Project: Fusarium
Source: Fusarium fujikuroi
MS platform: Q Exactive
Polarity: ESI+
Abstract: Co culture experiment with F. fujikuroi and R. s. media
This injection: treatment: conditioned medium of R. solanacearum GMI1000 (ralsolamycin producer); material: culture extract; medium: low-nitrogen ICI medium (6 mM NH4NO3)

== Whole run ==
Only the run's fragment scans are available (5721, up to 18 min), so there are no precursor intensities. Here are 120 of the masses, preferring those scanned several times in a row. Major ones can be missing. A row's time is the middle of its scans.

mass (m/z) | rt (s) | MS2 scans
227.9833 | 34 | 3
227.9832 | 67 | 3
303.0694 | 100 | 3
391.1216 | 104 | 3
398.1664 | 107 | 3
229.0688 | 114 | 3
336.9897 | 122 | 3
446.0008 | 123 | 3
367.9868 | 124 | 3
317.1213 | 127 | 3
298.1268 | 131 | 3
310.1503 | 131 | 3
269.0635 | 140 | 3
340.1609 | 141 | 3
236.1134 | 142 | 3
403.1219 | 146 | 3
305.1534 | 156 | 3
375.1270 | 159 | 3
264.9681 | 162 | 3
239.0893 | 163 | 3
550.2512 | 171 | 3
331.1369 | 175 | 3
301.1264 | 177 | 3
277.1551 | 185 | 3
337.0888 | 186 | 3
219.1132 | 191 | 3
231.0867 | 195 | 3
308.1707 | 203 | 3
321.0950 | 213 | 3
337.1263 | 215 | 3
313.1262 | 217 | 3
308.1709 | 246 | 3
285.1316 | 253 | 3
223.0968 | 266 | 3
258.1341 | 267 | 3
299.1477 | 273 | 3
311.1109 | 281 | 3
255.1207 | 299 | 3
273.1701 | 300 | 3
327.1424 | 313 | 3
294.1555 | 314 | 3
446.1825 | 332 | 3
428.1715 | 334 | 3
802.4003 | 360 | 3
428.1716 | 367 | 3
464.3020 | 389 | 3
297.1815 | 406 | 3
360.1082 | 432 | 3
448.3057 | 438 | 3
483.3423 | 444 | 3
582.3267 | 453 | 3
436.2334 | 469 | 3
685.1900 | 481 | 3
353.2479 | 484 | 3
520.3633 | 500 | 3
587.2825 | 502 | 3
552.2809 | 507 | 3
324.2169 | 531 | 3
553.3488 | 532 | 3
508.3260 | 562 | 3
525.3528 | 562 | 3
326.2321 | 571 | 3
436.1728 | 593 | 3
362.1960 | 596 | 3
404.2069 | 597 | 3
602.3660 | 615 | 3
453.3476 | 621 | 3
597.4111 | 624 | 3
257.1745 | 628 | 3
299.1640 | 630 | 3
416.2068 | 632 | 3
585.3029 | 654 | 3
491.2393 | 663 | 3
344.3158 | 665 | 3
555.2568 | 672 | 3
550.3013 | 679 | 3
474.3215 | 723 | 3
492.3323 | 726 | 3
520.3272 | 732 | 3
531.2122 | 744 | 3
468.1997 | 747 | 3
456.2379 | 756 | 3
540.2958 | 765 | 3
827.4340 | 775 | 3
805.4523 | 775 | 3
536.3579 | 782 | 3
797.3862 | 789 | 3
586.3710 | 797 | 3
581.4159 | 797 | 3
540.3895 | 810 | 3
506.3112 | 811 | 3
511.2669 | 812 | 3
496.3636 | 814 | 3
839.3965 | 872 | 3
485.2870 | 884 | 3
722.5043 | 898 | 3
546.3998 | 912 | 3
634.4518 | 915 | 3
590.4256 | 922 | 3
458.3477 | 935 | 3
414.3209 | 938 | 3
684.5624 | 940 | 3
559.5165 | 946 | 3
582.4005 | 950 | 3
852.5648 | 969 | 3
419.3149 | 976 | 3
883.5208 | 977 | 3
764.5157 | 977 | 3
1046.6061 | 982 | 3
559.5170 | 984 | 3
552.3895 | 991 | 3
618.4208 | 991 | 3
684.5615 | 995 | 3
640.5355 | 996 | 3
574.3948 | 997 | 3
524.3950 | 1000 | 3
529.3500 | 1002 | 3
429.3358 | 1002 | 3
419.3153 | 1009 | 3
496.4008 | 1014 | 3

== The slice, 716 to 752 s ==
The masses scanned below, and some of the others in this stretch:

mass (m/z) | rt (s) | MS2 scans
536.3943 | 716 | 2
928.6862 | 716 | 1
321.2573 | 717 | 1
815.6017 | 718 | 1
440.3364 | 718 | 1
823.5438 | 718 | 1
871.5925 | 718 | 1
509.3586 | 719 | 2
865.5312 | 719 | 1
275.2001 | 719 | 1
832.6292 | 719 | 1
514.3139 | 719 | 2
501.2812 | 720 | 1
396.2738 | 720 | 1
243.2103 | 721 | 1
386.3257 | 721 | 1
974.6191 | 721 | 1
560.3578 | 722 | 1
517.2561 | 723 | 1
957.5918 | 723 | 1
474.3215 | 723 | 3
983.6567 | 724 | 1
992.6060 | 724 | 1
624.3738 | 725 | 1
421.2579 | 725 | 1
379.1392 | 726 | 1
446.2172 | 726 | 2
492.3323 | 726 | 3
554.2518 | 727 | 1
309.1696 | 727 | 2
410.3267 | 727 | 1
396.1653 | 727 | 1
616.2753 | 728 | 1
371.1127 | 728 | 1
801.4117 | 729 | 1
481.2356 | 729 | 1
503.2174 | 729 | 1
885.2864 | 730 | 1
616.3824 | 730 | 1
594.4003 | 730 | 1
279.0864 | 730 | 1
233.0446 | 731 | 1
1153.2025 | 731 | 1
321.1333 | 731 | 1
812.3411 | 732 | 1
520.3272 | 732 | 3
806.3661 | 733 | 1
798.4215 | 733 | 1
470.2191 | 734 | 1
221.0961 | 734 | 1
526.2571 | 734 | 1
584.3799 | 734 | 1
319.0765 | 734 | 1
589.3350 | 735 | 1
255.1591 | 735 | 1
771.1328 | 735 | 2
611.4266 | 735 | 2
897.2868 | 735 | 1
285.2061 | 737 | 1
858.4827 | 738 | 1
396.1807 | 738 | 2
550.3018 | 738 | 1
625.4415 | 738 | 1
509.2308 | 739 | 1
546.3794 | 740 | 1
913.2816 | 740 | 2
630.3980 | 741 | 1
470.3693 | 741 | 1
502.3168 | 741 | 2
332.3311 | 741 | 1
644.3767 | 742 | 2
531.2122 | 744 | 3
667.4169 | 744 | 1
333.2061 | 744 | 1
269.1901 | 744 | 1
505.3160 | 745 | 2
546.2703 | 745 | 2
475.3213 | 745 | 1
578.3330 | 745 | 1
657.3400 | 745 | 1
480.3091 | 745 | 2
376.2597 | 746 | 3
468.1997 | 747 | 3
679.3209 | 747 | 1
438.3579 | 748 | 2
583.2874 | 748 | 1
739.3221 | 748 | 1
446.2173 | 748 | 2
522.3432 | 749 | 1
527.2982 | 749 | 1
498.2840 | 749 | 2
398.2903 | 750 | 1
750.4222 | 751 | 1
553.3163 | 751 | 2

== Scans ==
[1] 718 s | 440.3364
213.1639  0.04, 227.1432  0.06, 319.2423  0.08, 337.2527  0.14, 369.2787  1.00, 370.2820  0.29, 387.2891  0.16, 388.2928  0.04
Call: C25H42O5, [M+NH4]+: Cholic Acid, Methyl Ester or an isomer (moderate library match). COC(=O)CCC(C)C1CCC2C3C(O)CC4CC(O)CCC4(C)C3CC(O)C12C.
Annotated peaks: 213.1639 C16H21+; 337.2527 C24H33O+; 369.2787 C25H37O2+; 387.2891 C25H39O3+ (2 H2O + NH3 lost)

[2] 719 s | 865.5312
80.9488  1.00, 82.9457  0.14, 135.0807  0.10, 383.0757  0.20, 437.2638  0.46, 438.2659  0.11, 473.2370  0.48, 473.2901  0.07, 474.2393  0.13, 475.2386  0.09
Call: Fragments with one fitting formula: 135.0807 C9H11O+. No formula scored well. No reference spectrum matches.

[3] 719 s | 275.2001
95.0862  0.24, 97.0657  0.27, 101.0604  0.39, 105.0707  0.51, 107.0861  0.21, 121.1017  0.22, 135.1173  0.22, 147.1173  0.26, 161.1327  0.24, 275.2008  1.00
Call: Ion formula C18H27O2+; adduct and structure open. (p = 1.00).
Annotated peaks: 95.0862 C7H11+ (C11H16O2 lost); 97.0657 C6H9O+ (C12H18O lost); 101.0604 C5H9O2+ (C13H18 lost); 105.0707 C8H9+ (C10H18O2 lost); 107.0861 C8H11+ (C10H16O2 lost); 121.1017 C9H13+ (C9H14O2 lost); 135.1173 C10H15+ (C8H12O2 lost); 147.1173 C11H15+ (C7H12O2 lost); 161.1327 C12H17+ (C6H10O2 lost); 275.2008 C18H27O2+ (precursor)

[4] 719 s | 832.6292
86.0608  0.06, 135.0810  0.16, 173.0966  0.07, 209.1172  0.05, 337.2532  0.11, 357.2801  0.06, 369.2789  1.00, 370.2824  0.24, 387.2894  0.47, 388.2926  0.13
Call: Fragments with one fitting formula: 135.0810 C9H11O+, 86.0608 C4H8NO+. No formula scored well. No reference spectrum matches.

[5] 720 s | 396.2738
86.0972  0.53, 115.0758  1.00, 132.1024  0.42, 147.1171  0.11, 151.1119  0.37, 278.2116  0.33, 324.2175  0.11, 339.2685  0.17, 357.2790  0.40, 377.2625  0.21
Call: C22H38NO5+; most likely C22H37NO5 as [M+H]+. No structure assigned. (p = 0.89).
Annotated peaks: 86.0972 C5H12N+; 115.0758 C6H11O2+; 132.1024 C6H14NO2+; 147.1171 C11H15+; 151.1119 C10H15O+; 278.2116 C17H28NO2+ (C5H10O3 lost); 324.2175 C18H30NO4+ (C4H8O lost)

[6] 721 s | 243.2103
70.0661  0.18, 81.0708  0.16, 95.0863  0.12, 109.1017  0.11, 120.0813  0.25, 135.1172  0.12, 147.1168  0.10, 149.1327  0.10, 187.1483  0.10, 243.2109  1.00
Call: Neutral losses: C4H8 to 187.1483. Fragments with one fitting formula: 149.1327 C11H17+, 147.1168 C11H15+, 135.1172 C10H15+, 109.1017 C8H13+, 95.0863 C7H11+, 81.0708 C6H9+. No formula scored well. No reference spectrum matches.

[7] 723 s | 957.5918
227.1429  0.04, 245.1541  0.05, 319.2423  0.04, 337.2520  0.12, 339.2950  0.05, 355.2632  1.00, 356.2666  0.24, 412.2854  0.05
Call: Tentative composition C54H85O14+. Another ion of the same compound would help confirm this. (p = 0.67).
Annotated peaks: 227.1429 C16H19O+; 245.1541 C16H21O2+; 319.2423 C24H31+; 337.2520 C24H33O+; 355.2632 C24H35O2+

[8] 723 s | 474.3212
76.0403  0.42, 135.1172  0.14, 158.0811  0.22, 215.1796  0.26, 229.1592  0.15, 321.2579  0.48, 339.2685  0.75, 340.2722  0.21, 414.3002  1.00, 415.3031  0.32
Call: Ion formula C28H44NO5+; adduct and structure open. (p = 0.90).
Annotated peaks: 76.0403 C2H6NO2+; 135.1172 C10H15+; 158.0811 C7H12NO3+; 215.1796 C16H23+; 229.1592 C16H21O+; 321.2579 C24H33+ (C4H11NO5 lost); 339.2685 C24H35O+ (C4H9NO4 lost); 414.3002 C26H40NO3+ (C2H4O2 lost)

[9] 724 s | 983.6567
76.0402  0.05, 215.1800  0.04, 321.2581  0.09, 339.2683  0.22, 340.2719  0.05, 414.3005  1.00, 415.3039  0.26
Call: Ion formula C56H91N2O12+; adduct and structure open. (p = 0.93).
Annotated peaks: 76.0402 C2H6NO2+; 215.1800 C16H23+; 321.2581 C24H33+; 339.2683 C24H35O+; 414.3005 C26H40NO3+

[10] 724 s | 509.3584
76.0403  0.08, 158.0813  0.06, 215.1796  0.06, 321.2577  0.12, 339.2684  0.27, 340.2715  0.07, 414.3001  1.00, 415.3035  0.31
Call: C28H49N2O6+; most likely C28H45NO6 as [M+NH4]+. No structure assigned. (p = 0.96). Likely class: Steroids and steroid derivatives.
Possible structures for C28H45NO6 [M+NH4]+ (probability): CC(=O)OC1CCC2(C)C(C1)CC(O)C1C2CCC2(C)C(C(C)CCC(=O)NCC(=O)O)CCC12 (in silico) 0.10; CC(=O)OC1CC2CC(O)CCC2(C)C2CCC3(C)C(C(C)CCC(=O)NCC(=O)O)CCC3C12 (in silico) 0.03; other 0.87
Annotated peaks: 76.0403 C2H6NO2+; 158.0813 C7H12NO3+; 215.1796 C16H23+; 414.3001 C26H40NO3+

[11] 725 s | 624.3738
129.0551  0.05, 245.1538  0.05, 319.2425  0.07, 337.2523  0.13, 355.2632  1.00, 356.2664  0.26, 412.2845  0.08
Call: Tentative composition C33H54NO10+. (p = 0.54).
Annotated peaks: 129.0551 C6H9O3+; 245.1538 C16H21O2+; 319.2425 C24H31+; 337.2523 C24H33O+; 355.2632 C24H35O2+; 412.2845 C26H38NO3+

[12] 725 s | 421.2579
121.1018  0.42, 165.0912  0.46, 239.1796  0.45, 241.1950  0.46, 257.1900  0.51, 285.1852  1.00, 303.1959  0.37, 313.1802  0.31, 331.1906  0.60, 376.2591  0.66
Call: Ion formula C24H37O6+; adduct and structure open. (p = 0.99).
Annotated peaks: 121.1018 C9H13+; 165.0912 C10H13O2+; 239.1796 C18H23+ (C6H14O6 lost); 241.1950 C18H25+ (C6H12O6 lost); 257.1900 C18H25O+ (C6H12O5 lost); 285.1852 C19H25O2+ (C5H12O4 lost); 303.1959 C19H27O3+ (C5H10O3 lost); 331.1906 C20H27O4+ (C4H10O2 lost)

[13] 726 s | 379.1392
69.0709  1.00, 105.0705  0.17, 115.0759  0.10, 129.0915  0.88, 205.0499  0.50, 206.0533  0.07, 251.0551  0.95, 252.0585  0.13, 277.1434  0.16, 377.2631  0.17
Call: C19H23O8+; most likely C19H22O8 as [M+H]+. No structure assigned. (p = 0.79).
Annotated peaks: 69.0709 C5H9+; 105.0705 C8H9+; 115.0759 C6H11O2+; 129.0915 C7H13O2+; 205.0499 C11H9O4+ (C8H14O4 lost); 251.0551 C12H11O6+ (C7H12O2 lost); 277.1434 C16H21O4+ (C3H2O4 lost)

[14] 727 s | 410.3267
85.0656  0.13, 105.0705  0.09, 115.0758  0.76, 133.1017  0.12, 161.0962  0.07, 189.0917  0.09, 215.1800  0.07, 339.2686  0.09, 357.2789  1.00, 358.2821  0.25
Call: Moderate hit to Deoxycholic acid, CC(CCC(=O)O)C1CCC2C3CCC4CC(O)CCC4(C)C3CC(O)C12C; C24H40O4 as [M+NH4]+. The formula is firmer than the structure. The isomer ChenoDeoxyCholic acid (CC(CCC(=O)O)C1CCC2C3C(O)CC4CC(O)CCC4(C)C3CCC12C) fits about as well.
Annotated peaks: 105.0705 C8H9+; 133.1017 C10H13+; 215.1800 C16H23+; 339.2686 C24H35O+; 357.2789 C24H37O2+ (2 H2O + NH3 lost)

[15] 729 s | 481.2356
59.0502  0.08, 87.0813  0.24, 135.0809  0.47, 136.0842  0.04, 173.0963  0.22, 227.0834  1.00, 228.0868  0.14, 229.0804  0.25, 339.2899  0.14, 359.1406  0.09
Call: C26H38ClO6+; most likely C26H37ClO6 as [M+H]+. No structure assigned. (p = 0.95).
Annotated peaks: 59.0502 C3H7O+; 87.0813 C5H11O+; 135.0809 C9H11O+; 173.0963 C12H13O+; 227.0834 C12H16ClO2+

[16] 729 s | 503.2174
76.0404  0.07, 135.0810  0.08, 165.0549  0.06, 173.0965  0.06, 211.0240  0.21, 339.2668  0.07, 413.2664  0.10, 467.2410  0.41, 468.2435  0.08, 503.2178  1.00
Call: Appears at about the same time as scan 15, and together they fit one molecule, C26H37ClO6, as [M+H]+ there and [M+Na]+ here. [M+Na]+ of C26H37ClO6; a weak lead is COCCCCOCC(O)COc1ccc(C(C)(C)c2ccc(OCC(O)CCl)cc2)cc1 or something close to it. Another ion of the same compound would help confirm this. (p = 0.51).
Annotated peaks: 135.0810 C9H11O+; 165.0549 C9H9O3+; 173.0965 C12H13O+; 211.0240 C9H7O6+; 339.2668 C22H36NaO+ (C4HClO5 lost); 467.2410 C26H36NaO6+ (HCl lost); 503.2178 C26H37ClNaO6+ (precursor)

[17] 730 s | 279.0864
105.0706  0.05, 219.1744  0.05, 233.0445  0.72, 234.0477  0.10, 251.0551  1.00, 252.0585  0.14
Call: C14H15O6+; most likely C14H14O6 as [M+H]+. No structure assigned. (p = 0.99).
Annotated peaks: 105.0706 C8H9+ (C6H6O6 lost); 233.0445 C12H9O5+ (C2H6O lost); 251.0551 C12H11O6+ (C2H4 lost)

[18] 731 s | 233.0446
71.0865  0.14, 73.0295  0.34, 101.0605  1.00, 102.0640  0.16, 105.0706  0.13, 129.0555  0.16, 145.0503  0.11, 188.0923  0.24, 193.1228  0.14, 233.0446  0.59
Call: Fragments with one fitting formula: 129.0555 C6H9O3+, 105.0706 C8H9+. No formula scored well. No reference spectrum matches.

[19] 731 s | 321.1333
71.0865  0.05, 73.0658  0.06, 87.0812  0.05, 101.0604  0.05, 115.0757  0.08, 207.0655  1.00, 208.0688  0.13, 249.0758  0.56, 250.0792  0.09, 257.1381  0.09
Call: [M+H]+ of C17H20O6; probably mycophenolic acid, COc1c(C)c2c(c(O)c1CC=C(C)CCC(=O)O)C(=O)OC2 or a near isomer. (p = 0.87).
Possible structures for C17H20O6 [M+H]+ (probability): mycophenolic acid, COc1c(C)c2c(c(O)c1CC=C(C)CCC(=O)O)C(=O)OC2 0.44; C=C(O)C(O)CC=CCc1c(O)c2c(c(C)c1OC)COC2=O 0.07; COc1c(C)c2c(c(O)c1CCC1(C)CCC(=O)O1)C(=O)OC2 0.06; COc1c(C)c2c(c3c1CCC(C)(CCC(=O)O)O3)C(=O)OC2 0.06; COc1c(C)c2c(c(O)c1CC=CCCCC(=O)O)C(=O)OC2 0.04; other 0.33
Annotated peaks: 71.0865 C5H11+; 73.0658 C4H9O+; 87.0812 C5H11O+; 101.0604 C5H9O2+; 115.0757 C6H11O2+; 207.0655 C11H11O4+ (C6H10O2 lost); 249.0758 C13H13O5+ (C4H8O lost)

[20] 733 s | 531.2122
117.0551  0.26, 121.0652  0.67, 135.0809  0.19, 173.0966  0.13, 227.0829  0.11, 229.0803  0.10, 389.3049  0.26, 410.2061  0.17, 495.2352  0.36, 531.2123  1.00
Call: C27H37ClNaO7+; most likely C27H37ClO7 as [M+Na]+. No structure assigned. Another ion of the same compound would help confirm this. (p = 0.90).
Annotated peaks: 117.0551 C5H9O3+; 121.0652 C8H9O+; 135.0809 C9H11O+; 173.0966 C12H13O+; 495.2352 C27H36NaO7+ (HCl lost); 531.2123 C27H37ClNaO7+ (precursor)

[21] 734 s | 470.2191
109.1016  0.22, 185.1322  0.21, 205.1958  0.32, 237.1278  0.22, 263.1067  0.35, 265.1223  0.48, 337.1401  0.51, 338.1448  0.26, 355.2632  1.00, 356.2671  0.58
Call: Fragments with one fitting formula: 109.1016 C8H13+. No formula scored well. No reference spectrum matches.

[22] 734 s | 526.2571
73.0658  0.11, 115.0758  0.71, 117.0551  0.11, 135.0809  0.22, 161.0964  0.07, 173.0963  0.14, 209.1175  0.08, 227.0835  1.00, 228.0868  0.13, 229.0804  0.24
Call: C27H41ClNO7+; most likely C27H37ClO7 as [M+NH4]+. No structure assigned. (p = 0.97).
Annotated peaks: 73.0658 C4H9O+; 115.0758 C6H11O2+; 117.0551 C5H9O3+; 135.0809 C9H11O+; 161.0964 C11H13O+; 173.0963 C12H13O+; 209.1175 C12H17O3+; 227.0835 C12H16ClO2+

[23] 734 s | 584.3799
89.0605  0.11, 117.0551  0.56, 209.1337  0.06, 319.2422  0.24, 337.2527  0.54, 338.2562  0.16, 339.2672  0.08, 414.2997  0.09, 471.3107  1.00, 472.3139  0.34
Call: C31H54NO9+; most likely C31H50O9 as [M+NH4]+. No structure assigned. (p = 0.93).
Annotated peaks: 117.0551 C5H9O3+; 209.1337 C16H17+; 319.2422 C24H31+; 471.3107 C29H43O5+

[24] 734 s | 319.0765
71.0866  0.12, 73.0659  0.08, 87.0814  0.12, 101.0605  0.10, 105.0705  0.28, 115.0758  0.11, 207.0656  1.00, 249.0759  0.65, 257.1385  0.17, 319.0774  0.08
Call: Fragments with one fitting formula: 115.0758 C6H11O2+, 105.0705 C8H9+, 101.0605 C5H9O2+, 87.0814 C5H11O+. Ranked ion formulas (unconfirmed): C13H20O5PS+ 0.49. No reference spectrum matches.

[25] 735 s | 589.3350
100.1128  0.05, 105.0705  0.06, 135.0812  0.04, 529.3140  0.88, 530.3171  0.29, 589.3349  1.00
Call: Appears at about the same time as scan 23, and together they fit one molecule, C31H50O9, as [M+NH4]+ there and [M+Na]+ here. The ion is then C31H50NaO9+.
Annotated peaks: 105.0705 C8H9+; 135.0812 C9H11O+; 529.3140 C29H46NaO7+ (C2H4O2 lost); 589.3349 C31H50NaO9+ (precursor)

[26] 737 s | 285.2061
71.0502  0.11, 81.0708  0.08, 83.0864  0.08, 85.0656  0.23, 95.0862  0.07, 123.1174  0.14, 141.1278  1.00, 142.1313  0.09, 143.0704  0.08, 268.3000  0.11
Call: Ion formula C16H29O4+; adduct and structure open. (p = 0.94).
Annotated peaks: 71.0502 C4H7O+; 81.0708 C6H9+; 83.0864 C6H11+; 85.0656 C5H9O+; 95.0862 C7H11+ (C9H18O4 lost); 123.1174 C9H15+ (C7H14O4 lost); 141.1278 C9H17O+ (C7H12O3 lost); 143.0704 C7H11O3+ (C9H18O lost)

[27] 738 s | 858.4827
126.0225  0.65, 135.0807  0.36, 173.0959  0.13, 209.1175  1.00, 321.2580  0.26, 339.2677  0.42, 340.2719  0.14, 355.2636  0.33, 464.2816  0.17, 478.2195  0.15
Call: Fragments with one fitting formula: 135.0807 C9H11O+. No formula scored well. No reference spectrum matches.

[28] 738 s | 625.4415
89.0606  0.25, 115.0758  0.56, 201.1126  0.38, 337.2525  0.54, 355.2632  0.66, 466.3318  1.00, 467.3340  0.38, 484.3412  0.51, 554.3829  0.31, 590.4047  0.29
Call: Neutral losses: H2O + NH3 to 590.4047. Fragments with one fitting formula: 115.0758 C6H11O2+, 89.0606 C4H9O2+. Ranked ion formulas (unconfirmed): C34H61N2O8+ 0.29. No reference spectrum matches.

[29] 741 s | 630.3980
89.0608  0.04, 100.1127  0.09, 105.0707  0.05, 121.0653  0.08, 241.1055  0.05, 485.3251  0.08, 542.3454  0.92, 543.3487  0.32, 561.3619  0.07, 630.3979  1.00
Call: Fragments with one fitting formula: 121.0653 C8H9O+, 105.0707 C8H9+, 100.1127 C6H14N+. Ranked ion formulas (unconfirmed): C34H57NNaO8+ 0.15. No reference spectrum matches.

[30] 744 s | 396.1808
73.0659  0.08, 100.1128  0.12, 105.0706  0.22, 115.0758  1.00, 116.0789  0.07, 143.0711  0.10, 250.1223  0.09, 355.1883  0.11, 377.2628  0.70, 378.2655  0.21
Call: Tentative composition C23H26NO5+. This scan alone may not settle the call. (p = 0.81).
Annotated peaks: 73.0659 C4H9O+; 100.1128 C6H14N+; 105.0706 C8H9+; 115.0758 C6H11O2+; 143.0711 C7H11O3+; 250.1223 C17H16NO+ (C6H10O4 lost)

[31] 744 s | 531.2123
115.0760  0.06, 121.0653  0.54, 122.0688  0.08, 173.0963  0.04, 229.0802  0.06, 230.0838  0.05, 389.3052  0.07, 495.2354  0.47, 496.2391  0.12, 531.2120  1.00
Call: C27H37ClNaO7+; most likely C27H37ClO7 as [M+Na]+. No structure assigned. Another ion of the same compound would help confirm this. (p = 0.77).
Annotated peaks: 115.0760 C6H11O2+; 121.0653 C8H9O+; 173.0963 C12H13O+; 495.2354 C27H36NaO7+ (HCl lost); 531.2120 C27H37ClNaO7+ (precursor)

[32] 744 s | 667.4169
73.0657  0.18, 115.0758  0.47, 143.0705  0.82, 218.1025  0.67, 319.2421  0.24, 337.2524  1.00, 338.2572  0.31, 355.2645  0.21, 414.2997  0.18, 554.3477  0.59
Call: C35H59N2O10+; most likely C35H55NO10 as [M+NH4]+. No structure assigned. (p = 0.95).
Annotated peaks: 73.0657 C4H9O+; 115.0758 C6H11O2+; 143.0705 C7H11O3+; 218.1025 C9H16NO5+; 319.2421 C24H31+; 337.2524 C24H33O+; 355.2645 C24H35O2+; 414.2997 C26H40NO3+; 554.3477 C33H48NO6+

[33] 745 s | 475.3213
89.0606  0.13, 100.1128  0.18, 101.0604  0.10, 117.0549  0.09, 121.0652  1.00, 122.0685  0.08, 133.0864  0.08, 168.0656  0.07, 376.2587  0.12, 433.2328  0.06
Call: Fragments with one fitting formula: 133.0864 C6H13O3+, 121.0652 C8H9O+, 117.0549 C5H9O3+, 101.0604 C5H9O2+, 100.1128 C6H14N+, 89.0606 C4H9O2+. No formula scored well. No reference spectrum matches.

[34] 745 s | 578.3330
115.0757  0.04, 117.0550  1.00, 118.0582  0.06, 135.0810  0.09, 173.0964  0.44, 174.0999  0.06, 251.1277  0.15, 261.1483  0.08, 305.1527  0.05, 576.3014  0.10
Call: C31H48NO9+; most likely C31H44O9 as [M+NH4]+. No structure assigned. (p = 0.98). Likely class: Benzene and substituted derivatives.
Annotated peaks: 115.0757 C6H11O2+; 117.0550 C5H9O3+; 135.0810 C9H11O+; 173.0964 C12H13O+; 251.1277 C14H19O4+; 261.1483 C16H21O3+

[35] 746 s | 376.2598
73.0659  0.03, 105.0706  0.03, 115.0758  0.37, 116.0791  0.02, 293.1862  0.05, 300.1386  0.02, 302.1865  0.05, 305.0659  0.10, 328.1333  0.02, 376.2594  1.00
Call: C21H34N3O3+; most likely C21H33N3O3 as [M+H]+. No structure assigned. This scan alone may not settle the call. (p = 0.77).
Possible structures for C21H33N3O3 [M+H]+ (probability): CC(C)(C)C(=O)Nc1cc(NC(=O)C(C)(C)C)cc(NC(=O)C(C)(C)C)c1 0.31; other 0.69
Annotated peaks: 73.0659 C4H9O+; 105.0706 C8H9+; 115.0758 C6H11O2+; 293.1862 C16H25N2O3+ (C5H9N lost); 302.1865 C17H24N3O2+ (C4H10O lost); 376.2594 C21H34N3O3+ (precursor)

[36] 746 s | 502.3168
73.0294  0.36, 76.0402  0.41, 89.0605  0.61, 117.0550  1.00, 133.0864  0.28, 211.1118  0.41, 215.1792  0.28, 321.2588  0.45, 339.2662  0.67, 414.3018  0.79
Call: Tentative composition C29H44NO6+. Another ion of the same compound would help confirm this. (p = 0.66).
Annotated peaks: 73.0294 C3H5O2+; 76.0402 C2H6NO2+; 117.0550 C5H9O3+; 211.1118 C15H15O+; 215.1792 C16H23+; 321.2588 C24H33+ (C5H11NO6 lost); 414.3018 C26H40NO3+ (C3H4O3 lost)

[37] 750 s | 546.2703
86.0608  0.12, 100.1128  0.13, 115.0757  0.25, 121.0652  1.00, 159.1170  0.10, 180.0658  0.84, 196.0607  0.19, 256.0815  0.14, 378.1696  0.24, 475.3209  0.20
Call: C29H40NO9+; most likely C29H39NO9 as [M+H]+. No structure assigned. This scan alone may not settle the call. (p = 0.70).
Annotated peaks: 86.0608 C4H8NO+; 100.1128 C6H14N+; 115.0757 C6H11O2+; 121.0652 C8H9O+; 159.1170 C12H15+; 180.0658 C9H10NO3+; 196.0607 C9H10NO4+; 256.0815 C11H14NO6+; 378.1696 C20H26O7+•

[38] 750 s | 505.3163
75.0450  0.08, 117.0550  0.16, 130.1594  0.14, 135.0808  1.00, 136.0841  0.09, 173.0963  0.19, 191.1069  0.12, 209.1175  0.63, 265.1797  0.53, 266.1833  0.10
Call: Fragments with one fitting formula: 135.0808 C9H11O+, 130.1594 C8H20N+, 117.0550 C5H9O3+, 75.0450 C3H7O2+. No formula scored well. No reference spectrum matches.

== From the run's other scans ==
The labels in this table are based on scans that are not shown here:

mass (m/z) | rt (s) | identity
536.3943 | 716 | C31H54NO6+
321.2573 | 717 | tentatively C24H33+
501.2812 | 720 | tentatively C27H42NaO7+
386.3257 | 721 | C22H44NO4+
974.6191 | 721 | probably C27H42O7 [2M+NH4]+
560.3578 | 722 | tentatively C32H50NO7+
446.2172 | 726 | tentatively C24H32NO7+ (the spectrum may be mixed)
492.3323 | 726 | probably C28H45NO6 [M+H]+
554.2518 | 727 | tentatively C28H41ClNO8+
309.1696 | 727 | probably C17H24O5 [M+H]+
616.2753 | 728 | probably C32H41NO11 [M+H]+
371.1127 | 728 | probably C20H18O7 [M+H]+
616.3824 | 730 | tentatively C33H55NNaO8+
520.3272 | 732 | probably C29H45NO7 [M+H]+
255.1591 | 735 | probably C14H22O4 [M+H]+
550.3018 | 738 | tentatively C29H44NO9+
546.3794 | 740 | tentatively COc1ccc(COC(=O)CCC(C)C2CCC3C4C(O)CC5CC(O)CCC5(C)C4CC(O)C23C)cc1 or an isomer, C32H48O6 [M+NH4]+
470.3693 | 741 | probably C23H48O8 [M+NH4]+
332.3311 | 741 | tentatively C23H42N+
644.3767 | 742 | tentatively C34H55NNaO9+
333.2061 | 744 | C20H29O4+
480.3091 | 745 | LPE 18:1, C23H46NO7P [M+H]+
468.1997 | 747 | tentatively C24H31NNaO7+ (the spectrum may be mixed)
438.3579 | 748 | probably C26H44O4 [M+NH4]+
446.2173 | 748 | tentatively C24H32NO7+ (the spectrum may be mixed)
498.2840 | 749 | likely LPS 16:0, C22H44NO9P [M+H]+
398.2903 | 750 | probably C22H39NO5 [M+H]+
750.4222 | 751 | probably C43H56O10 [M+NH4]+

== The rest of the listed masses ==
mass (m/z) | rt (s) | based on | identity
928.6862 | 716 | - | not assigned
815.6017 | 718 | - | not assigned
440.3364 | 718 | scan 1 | tentatively Cholic Acid, Methyl Ester or an isomer, C25H42O5 [M+NH4]+
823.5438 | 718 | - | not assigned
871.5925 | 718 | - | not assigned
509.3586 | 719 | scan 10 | probably C28H45NO6 [M+NH4]+
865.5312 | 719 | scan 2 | not assigned
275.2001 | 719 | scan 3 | C18H27O2+
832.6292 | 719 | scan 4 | not assigned
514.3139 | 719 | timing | probably [M+Na]+ of the molecule that gives 509.3586 (C28H45NO6)
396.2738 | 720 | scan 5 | probably C22H37NO5 [M+H]+
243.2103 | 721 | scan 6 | not assigned
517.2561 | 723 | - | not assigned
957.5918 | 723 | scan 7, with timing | probably [2M+H]+ of the molecule that gives 974.6191 (C27H42O7)
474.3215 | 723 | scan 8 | C28H44NO5+
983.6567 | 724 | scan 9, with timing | probably [2M+H]+ of the molecule that gives 509.3586 (C28H45NO6)
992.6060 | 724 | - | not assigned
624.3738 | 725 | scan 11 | tentatively C33H54NO10+
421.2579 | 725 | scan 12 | C24H37O6+
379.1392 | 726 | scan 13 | probably C19H22O8 [M+H]+
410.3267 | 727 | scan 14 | tentatively Deoxycholic acid or an isomer, C24H40O4 [M+NH4]+
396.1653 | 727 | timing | probably [M+NH4]+ of the molecule that gives 379.1392 (C19H22O8)
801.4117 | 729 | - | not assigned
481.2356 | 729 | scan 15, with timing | probably [M+H]+ of the molecule that gives 503.2174 (C26H37ClO6)
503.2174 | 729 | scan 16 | tentatively COCCCCOCC(O)COc1ccc(C(C)(C)c2ccc(OCC(O)CCl)cc2)cc1 or an isomer, C26H37ClO6 [M+Na]+
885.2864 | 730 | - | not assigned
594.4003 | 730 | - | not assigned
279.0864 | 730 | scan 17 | probably C14H14O6 [M+H]+
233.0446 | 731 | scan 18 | not assigned
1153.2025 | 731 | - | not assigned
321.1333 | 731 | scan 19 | likely mycophenolic acid or an isomer, C17H20O6 [M+H]+
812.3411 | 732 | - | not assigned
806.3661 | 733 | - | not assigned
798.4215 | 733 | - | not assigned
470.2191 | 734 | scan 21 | not assigned
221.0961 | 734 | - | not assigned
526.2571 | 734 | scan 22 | probably C27H37ClO7 [M+NH4]+
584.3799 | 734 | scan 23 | probably C31H50O9 [M+NH4]+
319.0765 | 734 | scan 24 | not assigned
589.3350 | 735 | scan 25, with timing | probably [M+Na]+ of the molecule that gives 584.3799 (C31H50O9)
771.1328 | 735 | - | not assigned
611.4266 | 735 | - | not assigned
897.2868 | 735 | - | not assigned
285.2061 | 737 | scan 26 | C16H29O4+
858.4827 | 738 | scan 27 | not assigned
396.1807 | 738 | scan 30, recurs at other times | tentatively C23H26NO5+ (perhaps background, or a peak's tail)
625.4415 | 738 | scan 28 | not assigned
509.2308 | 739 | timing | probably [M+H]+ of the molecule that gives 531.2122 (C27H37ClO7)
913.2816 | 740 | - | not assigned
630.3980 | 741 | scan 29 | not assigned
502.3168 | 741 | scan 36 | tentatively C29H44NO6+
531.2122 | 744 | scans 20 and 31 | probably C27H37ClO7 [M+Na]+
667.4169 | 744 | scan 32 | probably C35H55NO10 [M+NH4]+
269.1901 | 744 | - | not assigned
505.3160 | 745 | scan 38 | not assigned
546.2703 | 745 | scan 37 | probably C29H39NO9 [M+H]+
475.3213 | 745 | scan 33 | not assigned
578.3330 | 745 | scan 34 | probably C31H44O9 [M+NH4]+
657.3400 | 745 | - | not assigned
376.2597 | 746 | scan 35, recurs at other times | probably C21H33N3O3 [M+H]+ (perhaps background, or a peak's tail)
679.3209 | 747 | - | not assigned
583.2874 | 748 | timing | probably [M+Na]+ of the molecule that gives 578.3330 (C31H44O9)
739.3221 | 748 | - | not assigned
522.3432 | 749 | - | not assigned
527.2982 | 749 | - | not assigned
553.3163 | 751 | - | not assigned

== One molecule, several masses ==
- At 719 s, 3 masses probably come from one molecule, C28H45NO6: 509.3586 [M+NH4]+, 514.3139 [M+Na]+ and 983.6567 [2M+H]+.
- At 721 s, 2 masses probably come from one molecule, C27H42O7: 974.6191 [2M+NH4]+ and 957.5918 [2M+H]+.
- At 726 s, 2 masses probably come from one molecule, C19H22O8: 379.1392 [M+H]+ and 396.1653 [M+NH4]+.
- At 729 s, 2 masses probably come from one molecule, tentatively COCCCCOCC(O)COc1ccc(C(C)(C)c2ccc(OCC(O)CCl)cc2)cc1 or an isomer (C26H37ClO6): 503.2174 [M+Na]+ and 481.2356 [M+H]+.
- At 734 s, 2 masses probably come from one molecule, C31H50O9: 584.3799 [M+NH4]+ and 589.3350 [M+Na]+.
- At 744 s, 2 masses probably come from one molecule, C27H37ClO7: 531.2122 [M+Na]+ and 509.2308 [M+H]+.
- At 745 s, 2 masses probably come from one molecule, C31H44O9: 578.3330 [M+NH4]+ and 583.2874 [M+Na]+.